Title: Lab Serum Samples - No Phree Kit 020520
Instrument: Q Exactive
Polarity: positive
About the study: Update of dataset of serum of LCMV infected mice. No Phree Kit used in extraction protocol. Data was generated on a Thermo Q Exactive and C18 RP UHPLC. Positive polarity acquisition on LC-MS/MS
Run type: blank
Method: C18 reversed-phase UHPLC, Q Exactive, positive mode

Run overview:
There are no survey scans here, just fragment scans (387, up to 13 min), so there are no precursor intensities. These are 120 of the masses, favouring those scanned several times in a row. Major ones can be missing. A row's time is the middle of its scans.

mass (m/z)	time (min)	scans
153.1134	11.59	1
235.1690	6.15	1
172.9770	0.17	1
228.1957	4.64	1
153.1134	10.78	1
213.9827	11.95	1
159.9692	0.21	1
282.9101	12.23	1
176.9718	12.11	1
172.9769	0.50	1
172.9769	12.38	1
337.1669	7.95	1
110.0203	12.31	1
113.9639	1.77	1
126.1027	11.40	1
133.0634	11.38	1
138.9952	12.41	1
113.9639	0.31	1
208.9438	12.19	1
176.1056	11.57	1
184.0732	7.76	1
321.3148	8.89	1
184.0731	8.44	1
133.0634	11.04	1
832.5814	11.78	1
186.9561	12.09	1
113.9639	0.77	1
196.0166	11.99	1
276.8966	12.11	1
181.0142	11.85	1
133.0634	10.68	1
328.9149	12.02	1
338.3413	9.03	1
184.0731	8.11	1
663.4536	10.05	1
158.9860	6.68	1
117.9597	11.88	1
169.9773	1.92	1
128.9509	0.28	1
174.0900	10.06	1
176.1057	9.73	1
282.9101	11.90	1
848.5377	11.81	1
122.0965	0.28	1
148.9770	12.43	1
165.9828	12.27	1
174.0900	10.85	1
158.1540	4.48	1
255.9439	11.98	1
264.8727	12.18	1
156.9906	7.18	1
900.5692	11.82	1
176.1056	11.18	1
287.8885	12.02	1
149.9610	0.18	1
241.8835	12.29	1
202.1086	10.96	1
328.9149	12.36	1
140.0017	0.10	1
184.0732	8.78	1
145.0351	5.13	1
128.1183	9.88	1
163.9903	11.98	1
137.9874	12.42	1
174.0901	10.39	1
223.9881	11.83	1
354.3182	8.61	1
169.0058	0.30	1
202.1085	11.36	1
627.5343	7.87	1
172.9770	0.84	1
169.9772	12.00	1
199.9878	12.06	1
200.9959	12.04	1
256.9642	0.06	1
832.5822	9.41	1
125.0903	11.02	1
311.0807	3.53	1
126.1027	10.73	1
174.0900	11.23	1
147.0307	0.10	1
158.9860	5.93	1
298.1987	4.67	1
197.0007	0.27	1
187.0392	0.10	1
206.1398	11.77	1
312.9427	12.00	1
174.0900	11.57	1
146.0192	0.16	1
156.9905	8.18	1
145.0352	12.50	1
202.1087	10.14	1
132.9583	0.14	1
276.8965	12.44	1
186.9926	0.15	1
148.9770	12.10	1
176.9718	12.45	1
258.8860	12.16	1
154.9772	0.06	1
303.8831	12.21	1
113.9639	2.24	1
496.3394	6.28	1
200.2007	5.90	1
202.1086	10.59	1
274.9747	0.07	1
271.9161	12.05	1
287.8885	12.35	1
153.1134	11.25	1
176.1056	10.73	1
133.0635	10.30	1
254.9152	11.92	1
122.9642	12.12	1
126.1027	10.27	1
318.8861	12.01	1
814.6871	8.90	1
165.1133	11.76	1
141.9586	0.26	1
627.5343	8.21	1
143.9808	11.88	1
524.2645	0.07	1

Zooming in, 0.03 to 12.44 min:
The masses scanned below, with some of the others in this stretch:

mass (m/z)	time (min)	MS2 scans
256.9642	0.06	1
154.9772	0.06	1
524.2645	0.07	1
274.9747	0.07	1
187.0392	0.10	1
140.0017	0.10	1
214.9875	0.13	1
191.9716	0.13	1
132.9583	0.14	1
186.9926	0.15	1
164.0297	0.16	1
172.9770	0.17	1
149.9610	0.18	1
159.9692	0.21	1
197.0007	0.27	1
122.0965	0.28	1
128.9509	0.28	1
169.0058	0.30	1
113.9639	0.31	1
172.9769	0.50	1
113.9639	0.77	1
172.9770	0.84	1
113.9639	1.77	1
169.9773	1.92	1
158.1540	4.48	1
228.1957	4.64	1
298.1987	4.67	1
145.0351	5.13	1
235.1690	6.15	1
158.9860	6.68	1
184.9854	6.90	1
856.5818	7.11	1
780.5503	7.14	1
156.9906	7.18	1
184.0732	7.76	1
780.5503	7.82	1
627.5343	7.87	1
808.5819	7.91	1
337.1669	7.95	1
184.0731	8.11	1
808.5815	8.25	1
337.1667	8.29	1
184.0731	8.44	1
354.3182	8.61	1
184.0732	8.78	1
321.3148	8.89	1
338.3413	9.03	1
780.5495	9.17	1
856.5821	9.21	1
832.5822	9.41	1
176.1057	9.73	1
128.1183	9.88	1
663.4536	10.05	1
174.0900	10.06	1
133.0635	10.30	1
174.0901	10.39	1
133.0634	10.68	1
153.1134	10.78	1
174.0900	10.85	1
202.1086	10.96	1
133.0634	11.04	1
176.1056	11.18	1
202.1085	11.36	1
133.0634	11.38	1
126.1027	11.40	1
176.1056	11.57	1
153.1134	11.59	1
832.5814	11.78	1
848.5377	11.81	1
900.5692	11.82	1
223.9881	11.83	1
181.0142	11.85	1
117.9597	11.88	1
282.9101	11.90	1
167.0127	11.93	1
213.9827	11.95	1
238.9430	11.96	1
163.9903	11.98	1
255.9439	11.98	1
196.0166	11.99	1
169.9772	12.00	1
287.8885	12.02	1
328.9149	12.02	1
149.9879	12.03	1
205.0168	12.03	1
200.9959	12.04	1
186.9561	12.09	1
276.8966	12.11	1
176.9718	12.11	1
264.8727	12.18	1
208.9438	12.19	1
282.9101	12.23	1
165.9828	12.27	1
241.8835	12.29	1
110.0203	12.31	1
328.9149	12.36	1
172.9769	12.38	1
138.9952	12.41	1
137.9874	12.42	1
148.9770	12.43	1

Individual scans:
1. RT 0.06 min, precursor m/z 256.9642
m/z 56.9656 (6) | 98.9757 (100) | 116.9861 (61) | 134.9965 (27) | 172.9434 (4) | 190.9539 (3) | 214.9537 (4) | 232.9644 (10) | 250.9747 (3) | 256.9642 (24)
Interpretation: Likely inorganic or metal-containing ion.

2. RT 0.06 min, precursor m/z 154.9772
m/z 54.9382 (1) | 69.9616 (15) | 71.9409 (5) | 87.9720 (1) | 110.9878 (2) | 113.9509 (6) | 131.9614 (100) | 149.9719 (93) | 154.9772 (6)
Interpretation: Likely inorganic or metal-containing ion.

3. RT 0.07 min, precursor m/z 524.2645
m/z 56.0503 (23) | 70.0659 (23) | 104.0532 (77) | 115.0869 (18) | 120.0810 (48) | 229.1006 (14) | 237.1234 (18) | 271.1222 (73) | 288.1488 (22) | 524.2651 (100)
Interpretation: Tentatively Met-Arg-Phe-Ala acetate salt, CSCCC(N)C(=O)NC(CCCN=C(N)N)C(=O)NC(Cc1ccccc1)C(=O)NC(C)C(=O)O or a related isomer (C23H37N7O5S, [M+H]+). Likely class: Polypeptides.
Chance of each structure for C23H37N7O5S [M+H]+: Met-Arg-Phe-Ala acetate salt, CSCCC(N)C(=O)NC(CCCN=C(N)N)C(=O)NC(Cc1ccccc1)C(=O)NC(C)C(=O)O: 24% | something else: 76%
Peaks: 524.2651 C23H38N7O5S+ (precursor) | 288.1488 C11H22N5O2S+ | 237.1234 C12H17N2O3+ | 229.1006 C10H17N2O2S+ | 120.0810 C8H10N+ | 115.0869 C5H11N2O+ | 104.0532 C4H10NS+ | 70.0659 C4H8N+ | 56.0503 C3H6N+

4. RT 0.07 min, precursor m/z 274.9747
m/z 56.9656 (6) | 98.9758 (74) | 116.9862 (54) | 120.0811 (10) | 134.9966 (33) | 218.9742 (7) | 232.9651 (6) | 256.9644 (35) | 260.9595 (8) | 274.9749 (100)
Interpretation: Likely inorganic or metal-containing ion.

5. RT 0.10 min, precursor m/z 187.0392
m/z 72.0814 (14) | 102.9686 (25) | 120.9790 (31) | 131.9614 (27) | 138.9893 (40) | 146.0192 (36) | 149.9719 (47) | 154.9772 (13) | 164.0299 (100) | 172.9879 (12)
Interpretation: Likely inorganic or metal-containing ion.

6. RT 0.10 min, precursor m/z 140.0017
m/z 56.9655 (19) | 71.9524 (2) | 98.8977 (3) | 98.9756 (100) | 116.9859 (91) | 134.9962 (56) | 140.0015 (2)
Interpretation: Likely inorganic or metal-containing ion.

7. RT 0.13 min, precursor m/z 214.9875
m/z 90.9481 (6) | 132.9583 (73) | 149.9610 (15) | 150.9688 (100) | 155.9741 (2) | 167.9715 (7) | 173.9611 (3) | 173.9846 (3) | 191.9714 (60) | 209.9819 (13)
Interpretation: Likely inorganic or metal-containing ion.

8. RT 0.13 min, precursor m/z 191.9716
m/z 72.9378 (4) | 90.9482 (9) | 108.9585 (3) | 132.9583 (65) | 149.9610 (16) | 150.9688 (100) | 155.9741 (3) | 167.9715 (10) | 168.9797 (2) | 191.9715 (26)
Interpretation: Likely inorganic or metal-containing ion.

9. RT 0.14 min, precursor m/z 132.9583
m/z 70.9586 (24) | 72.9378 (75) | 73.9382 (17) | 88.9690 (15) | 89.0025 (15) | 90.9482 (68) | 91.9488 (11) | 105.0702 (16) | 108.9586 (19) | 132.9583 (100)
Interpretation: Likely inorganic or metal-containing ion.

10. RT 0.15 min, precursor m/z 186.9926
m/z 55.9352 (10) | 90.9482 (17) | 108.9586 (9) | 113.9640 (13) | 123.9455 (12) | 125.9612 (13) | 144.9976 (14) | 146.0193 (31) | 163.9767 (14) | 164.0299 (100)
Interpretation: Likely inorganic or metal-containing ion.

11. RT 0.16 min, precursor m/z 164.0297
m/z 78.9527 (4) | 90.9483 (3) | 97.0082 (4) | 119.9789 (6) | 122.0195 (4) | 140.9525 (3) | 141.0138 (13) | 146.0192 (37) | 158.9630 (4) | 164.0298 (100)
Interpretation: Losses from the precursor: H2O to 146.0192, C2H2O to 122.0195.

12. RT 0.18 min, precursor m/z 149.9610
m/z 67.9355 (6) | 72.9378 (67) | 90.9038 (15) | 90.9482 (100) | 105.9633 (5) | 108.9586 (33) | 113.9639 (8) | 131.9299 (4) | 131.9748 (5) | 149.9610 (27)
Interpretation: Likely inorganic or metal-containing ion.

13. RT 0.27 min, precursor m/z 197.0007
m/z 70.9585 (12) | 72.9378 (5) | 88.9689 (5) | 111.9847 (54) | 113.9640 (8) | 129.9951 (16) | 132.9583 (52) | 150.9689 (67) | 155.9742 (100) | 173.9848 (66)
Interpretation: Likely inorganic or metal-containing ion.

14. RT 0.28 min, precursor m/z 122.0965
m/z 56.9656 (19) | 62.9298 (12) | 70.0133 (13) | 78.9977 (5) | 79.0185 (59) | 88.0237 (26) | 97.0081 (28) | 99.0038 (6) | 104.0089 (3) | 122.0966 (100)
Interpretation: Ion formula probably C8H12N+. The call may need more than this one scan.

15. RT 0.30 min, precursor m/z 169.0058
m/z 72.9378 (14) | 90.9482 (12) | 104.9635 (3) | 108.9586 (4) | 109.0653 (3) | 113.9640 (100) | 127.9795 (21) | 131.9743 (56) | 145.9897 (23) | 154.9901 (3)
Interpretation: Reads as iron adduct ion (FeC5H9N2O+).

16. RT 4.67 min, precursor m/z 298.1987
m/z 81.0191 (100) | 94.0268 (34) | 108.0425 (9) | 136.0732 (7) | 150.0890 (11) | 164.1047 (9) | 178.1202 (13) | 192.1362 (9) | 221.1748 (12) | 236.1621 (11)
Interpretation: Formula candidates: C14H29NNaO4+, score 0.17.

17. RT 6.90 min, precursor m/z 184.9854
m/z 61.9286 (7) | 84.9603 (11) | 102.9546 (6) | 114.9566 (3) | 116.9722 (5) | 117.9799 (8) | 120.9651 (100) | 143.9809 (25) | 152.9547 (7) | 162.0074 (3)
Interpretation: Likely inorganic or metal-containing ion.

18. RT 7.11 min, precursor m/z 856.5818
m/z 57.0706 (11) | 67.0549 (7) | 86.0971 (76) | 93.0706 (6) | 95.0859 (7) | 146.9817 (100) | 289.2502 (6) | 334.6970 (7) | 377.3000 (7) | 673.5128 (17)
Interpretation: Probably PC 40:6, C48H84NO8P, as [M+Na]+.
Peaks: 289.2502 C18H34NaO+ | 146.9817 C2H5NaO4P+ | 95.0859 C7H11+ | 93.0706 C7H9+ | 86.0971 C5H12N+ | 67.0549 C5H7+ | 57.0706 C4H9+

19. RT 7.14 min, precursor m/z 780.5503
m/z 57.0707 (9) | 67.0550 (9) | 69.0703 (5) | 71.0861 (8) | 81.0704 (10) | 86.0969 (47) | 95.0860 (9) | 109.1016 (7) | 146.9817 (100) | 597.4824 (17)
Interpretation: C42H80NNaO8P+; most likely C42H80NO8P as [M+Na]+. No structure assigned. Likely class: Glycerophospholipids.
Peaks: 146.9817 C2H5NaO4P+ | 109.1016 C8H13+ | 95.0860 C7H11+ | 86.0969 C5H12N+ | 81.0704 C6H9+ | 71.0861 C5H11+ | 69.0703 C5H9+ | 67.0550 C5H7+ | 57.0707 C4H9+

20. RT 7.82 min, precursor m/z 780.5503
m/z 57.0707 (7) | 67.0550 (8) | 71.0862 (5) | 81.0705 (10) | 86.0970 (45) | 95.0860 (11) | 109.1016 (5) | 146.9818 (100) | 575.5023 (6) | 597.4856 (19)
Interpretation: C42H80NNaO8P+; most likely C42H80NO8P as [M+Na]+. No structure assigned. Likely class: Glycerophospholipids.
Peaks: 575.5023 C35H68NaO4+ | 146.9818 C2H5NaO4P+ | 109.1016 C8H13+ | 95.0860 C7H11+ | 86.0970 C5H12N+ | 81.0705 C6H9+ | 71.0862 C5H11+ | 67.0550 C5H7+ | 57.0707 C4H9+

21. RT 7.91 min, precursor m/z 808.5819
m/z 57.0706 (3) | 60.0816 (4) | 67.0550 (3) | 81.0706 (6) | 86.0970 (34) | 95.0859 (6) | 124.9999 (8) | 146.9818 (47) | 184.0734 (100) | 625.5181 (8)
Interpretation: Ion formula probably C44H84NNaO8P+.
Peaks: 146.9818 C2H5NaO4P+ | 95.0859 C7H11+ | 86.0970 C5H12N+ | 81.0706 C6H9+

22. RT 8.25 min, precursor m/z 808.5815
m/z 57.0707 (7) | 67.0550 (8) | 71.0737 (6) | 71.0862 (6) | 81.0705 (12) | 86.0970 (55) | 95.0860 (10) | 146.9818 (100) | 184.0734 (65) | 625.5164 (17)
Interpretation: C44H84NNaO8P+; most likely C44H84NO8P as [M+Na]+. No structure assigned. Likely class: Glycerophospholipids.
Peaks: 146.9818 C2H5NaO4P+ | 95.0860 C7H11+ | 86.0970 C5H12N+ | 81.0705 C6H9+ | 71.0862 C5H11+ | 67.0550 C5H7+ | 57.0707 C4H9+

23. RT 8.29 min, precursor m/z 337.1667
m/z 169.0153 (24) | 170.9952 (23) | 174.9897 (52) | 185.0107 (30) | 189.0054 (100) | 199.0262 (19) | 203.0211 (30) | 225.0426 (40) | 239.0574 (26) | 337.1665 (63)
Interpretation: Likely metal adduct ion.

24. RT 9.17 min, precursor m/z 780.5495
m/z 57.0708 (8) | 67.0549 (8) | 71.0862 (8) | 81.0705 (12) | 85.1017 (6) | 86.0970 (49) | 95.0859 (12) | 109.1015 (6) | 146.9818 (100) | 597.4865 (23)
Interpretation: C42H80NNaO8P+; most likely C42H80NO8P as [M+Na]+. No structure assigned. Likely class: Glycerophospholipids.
Peaks: 146.9818 C2H5NaO4P+ | 109.1015 C8H13+ | 95.0859 C7H11+ | 86.0970 C5H12N+ | 85.1017 C6H13+ | 81.0705 C6H9+ | 71.0862 C5H11+ | 67.0549 C5H7+ | 57.0708 C4H9+

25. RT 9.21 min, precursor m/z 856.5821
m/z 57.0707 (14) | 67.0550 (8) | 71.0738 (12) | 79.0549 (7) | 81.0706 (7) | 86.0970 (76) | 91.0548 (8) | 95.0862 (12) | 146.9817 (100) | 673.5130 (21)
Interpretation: Probably PC 40:6, C48H84NO8P, as [M+Na]+.
Peaks: 146.9817 C2H5NaO4P+ | 95.0862 C7H11+ | 91.0548 C7H7+ | 86.0970 C5H12N+ | 81.0706 C6H9+ | 79.0549 C6H7+ | 67.0550 C5H7+ | 57.0707 C4H9+

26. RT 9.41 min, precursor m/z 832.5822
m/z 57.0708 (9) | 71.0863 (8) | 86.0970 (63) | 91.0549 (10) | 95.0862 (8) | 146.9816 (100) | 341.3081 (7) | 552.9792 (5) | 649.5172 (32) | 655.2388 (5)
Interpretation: C46H84NNaO8P+; most likely C46H84NO8P as [M+Na]+. No structure assigned. Likely class: Glycerophospholipids.
Peaks: 146.9816 C2H5NaO4P+ | 95.0862 C7H11+ | 91.0549 C7H7+ | 86.0970 C5H12N+ | 71.0863 C5H11+ | 57.0708 C4H9+

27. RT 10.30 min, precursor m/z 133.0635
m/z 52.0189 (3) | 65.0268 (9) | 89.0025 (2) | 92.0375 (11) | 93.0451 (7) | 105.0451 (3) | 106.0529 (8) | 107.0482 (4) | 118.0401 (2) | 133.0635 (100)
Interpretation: Losses from the precursor: HCN to 106.0529.

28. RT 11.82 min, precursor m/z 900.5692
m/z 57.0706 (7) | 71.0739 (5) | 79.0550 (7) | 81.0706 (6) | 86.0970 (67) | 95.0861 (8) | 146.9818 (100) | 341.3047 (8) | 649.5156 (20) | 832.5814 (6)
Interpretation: No confident match or formula.

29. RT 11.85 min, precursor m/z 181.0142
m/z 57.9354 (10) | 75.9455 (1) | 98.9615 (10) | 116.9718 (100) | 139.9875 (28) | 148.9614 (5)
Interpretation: Likely inorganic or metal-containing ion.

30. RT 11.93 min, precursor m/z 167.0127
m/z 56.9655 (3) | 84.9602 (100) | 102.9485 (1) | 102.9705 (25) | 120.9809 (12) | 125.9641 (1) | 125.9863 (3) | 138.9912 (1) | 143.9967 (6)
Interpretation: Likely inorganic or metal-containing ion.

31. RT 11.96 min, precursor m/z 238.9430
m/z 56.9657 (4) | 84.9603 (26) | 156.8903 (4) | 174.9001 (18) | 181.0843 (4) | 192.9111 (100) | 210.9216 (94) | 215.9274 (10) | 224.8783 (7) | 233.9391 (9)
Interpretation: Likely inorganic or metal-containing ion.

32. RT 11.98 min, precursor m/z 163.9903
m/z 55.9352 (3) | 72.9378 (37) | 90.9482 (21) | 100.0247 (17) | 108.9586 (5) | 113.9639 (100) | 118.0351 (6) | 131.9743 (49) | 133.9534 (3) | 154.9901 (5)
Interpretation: Reads as iron adduct ion (FeC5H6N3+).

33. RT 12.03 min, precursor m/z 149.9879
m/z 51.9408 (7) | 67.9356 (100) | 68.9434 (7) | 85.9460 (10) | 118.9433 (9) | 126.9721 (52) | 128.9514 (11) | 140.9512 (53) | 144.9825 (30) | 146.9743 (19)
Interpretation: Likely inorganic or metal-containing ion.

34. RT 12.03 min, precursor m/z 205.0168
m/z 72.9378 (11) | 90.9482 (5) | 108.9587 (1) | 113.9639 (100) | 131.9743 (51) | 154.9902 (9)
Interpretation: Likely inorganic or metal-containing ion.

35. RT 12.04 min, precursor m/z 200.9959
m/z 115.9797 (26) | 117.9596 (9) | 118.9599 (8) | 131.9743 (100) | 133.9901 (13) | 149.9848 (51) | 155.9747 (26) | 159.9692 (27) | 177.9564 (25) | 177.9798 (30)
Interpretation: Likely inorganic or metal-containing ion.

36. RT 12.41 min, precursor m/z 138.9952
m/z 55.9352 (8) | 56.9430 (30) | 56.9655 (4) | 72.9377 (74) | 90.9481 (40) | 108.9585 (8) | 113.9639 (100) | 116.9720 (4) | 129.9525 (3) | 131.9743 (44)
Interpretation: Likely inorganic or metal-containing ion.

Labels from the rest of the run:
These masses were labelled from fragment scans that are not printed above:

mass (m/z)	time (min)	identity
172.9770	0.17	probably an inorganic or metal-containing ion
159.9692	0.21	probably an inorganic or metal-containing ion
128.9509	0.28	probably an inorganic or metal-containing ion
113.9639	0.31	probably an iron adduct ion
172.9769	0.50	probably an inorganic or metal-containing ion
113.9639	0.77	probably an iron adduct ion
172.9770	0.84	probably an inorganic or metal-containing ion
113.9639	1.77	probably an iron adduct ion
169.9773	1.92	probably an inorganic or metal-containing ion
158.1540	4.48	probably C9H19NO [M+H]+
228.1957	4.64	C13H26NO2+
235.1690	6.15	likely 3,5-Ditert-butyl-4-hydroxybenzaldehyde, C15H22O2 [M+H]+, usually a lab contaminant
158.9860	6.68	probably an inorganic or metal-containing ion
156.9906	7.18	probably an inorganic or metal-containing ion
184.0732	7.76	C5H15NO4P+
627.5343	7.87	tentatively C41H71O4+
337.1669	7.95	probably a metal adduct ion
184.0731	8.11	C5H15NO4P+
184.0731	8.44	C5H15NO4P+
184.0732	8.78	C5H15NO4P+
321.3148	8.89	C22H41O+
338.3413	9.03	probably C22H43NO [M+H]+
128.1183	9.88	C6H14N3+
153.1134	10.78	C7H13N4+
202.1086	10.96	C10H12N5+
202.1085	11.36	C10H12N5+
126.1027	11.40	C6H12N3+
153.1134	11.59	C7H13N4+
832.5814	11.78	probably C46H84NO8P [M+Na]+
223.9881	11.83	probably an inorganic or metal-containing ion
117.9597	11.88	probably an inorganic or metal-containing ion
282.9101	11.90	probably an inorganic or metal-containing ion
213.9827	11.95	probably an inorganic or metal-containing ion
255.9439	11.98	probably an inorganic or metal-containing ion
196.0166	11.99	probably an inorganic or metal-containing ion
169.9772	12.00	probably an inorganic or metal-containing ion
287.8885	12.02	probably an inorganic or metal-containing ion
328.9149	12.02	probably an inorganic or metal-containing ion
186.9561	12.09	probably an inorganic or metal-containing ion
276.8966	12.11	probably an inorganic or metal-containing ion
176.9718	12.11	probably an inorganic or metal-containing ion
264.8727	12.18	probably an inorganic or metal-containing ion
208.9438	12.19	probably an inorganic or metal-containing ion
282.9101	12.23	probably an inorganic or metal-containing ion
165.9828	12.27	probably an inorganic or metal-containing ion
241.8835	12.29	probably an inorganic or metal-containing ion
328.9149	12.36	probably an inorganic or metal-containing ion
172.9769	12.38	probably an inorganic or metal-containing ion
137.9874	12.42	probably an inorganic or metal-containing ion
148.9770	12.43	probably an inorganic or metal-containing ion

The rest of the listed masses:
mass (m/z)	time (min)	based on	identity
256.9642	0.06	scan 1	probably an inorganic or metal-containing ion
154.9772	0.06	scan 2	probably an inorganic or metal-containing ion
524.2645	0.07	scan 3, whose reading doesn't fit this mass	unknown
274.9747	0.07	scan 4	probably an inorganic or metal-containing ion
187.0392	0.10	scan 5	probably an inorganic or metal-containing ion
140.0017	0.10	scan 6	probably an inorganic or metal-containing ion
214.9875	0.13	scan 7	probably an inorganic or metal-containing ion
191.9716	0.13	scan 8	probably an inorganic or metal-containing ion
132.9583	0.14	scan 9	probably an inorganic or metal-containing ion
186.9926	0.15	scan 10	probably an inorganic or metal-containing ion
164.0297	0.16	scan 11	unknown
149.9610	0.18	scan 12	probably an inorganic or metal-containing ion
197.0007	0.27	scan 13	probably an inorganic or metal-containing ion
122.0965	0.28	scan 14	tentatively C8H12N+
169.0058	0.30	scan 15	probably an iron adduct ion
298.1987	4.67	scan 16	unknown
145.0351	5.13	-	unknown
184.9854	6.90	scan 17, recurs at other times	probably an inorganic or metal-containing ion (perhaps background, or a peak's tail)
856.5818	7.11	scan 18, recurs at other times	likely PC 40:6, C48H84NO8P [M+Na]+ (perhaps background, or a peak's tail)
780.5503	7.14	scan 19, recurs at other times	probably C42H80NO8P [M+Na]+ (perhaps background, or a peak's tail)
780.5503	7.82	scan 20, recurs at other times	probably C42H80NO8P [M+Na]+ (perhaps background, or a peak's tail)
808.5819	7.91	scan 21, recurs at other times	tentatively C44H84NNaO8P+ (perhaps background, or a peak's tail)
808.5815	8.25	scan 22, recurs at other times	probably C44H84NO8P [M+Na]+ (perhaps background, or a peak's tail)
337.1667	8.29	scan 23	probably a metal adduct ion
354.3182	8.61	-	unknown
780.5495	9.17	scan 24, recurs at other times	probably C42H80NO8P [M+Na]+ (perhaps background, or a peak's tail)
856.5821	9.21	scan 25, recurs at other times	likely PC 40:6, C48H84NO8P [M+Na]+ (perhaps background, or a peak's tail)
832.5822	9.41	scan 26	probably C46H84NO8P [M+Na]+
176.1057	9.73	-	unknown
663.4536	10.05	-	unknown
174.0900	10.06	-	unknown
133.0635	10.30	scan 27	unknown
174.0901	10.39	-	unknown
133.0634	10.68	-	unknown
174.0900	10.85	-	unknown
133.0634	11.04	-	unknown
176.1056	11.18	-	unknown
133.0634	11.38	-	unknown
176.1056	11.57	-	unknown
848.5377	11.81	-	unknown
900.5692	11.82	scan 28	unknown
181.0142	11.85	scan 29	probably an inorganic or metal-containing ion
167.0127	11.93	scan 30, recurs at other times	probably an inorganic or metal-containing ion (perhaps background, or a peak's tail)
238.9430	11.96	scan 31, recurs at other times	probably an inorganic or metal-containing ion (perhaps background, or a peak's tail)
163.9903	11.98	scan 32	probably an iron adduct ion
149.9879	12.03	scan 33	probably an inorganic or metal-containing ion
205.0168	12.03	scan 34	probably an inorganic or metal-containing ion
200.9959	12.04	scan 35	probably an inorganic or metal-containing ion
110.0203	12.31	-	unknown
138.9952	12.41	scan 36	probably an inorganic or metal-containing ion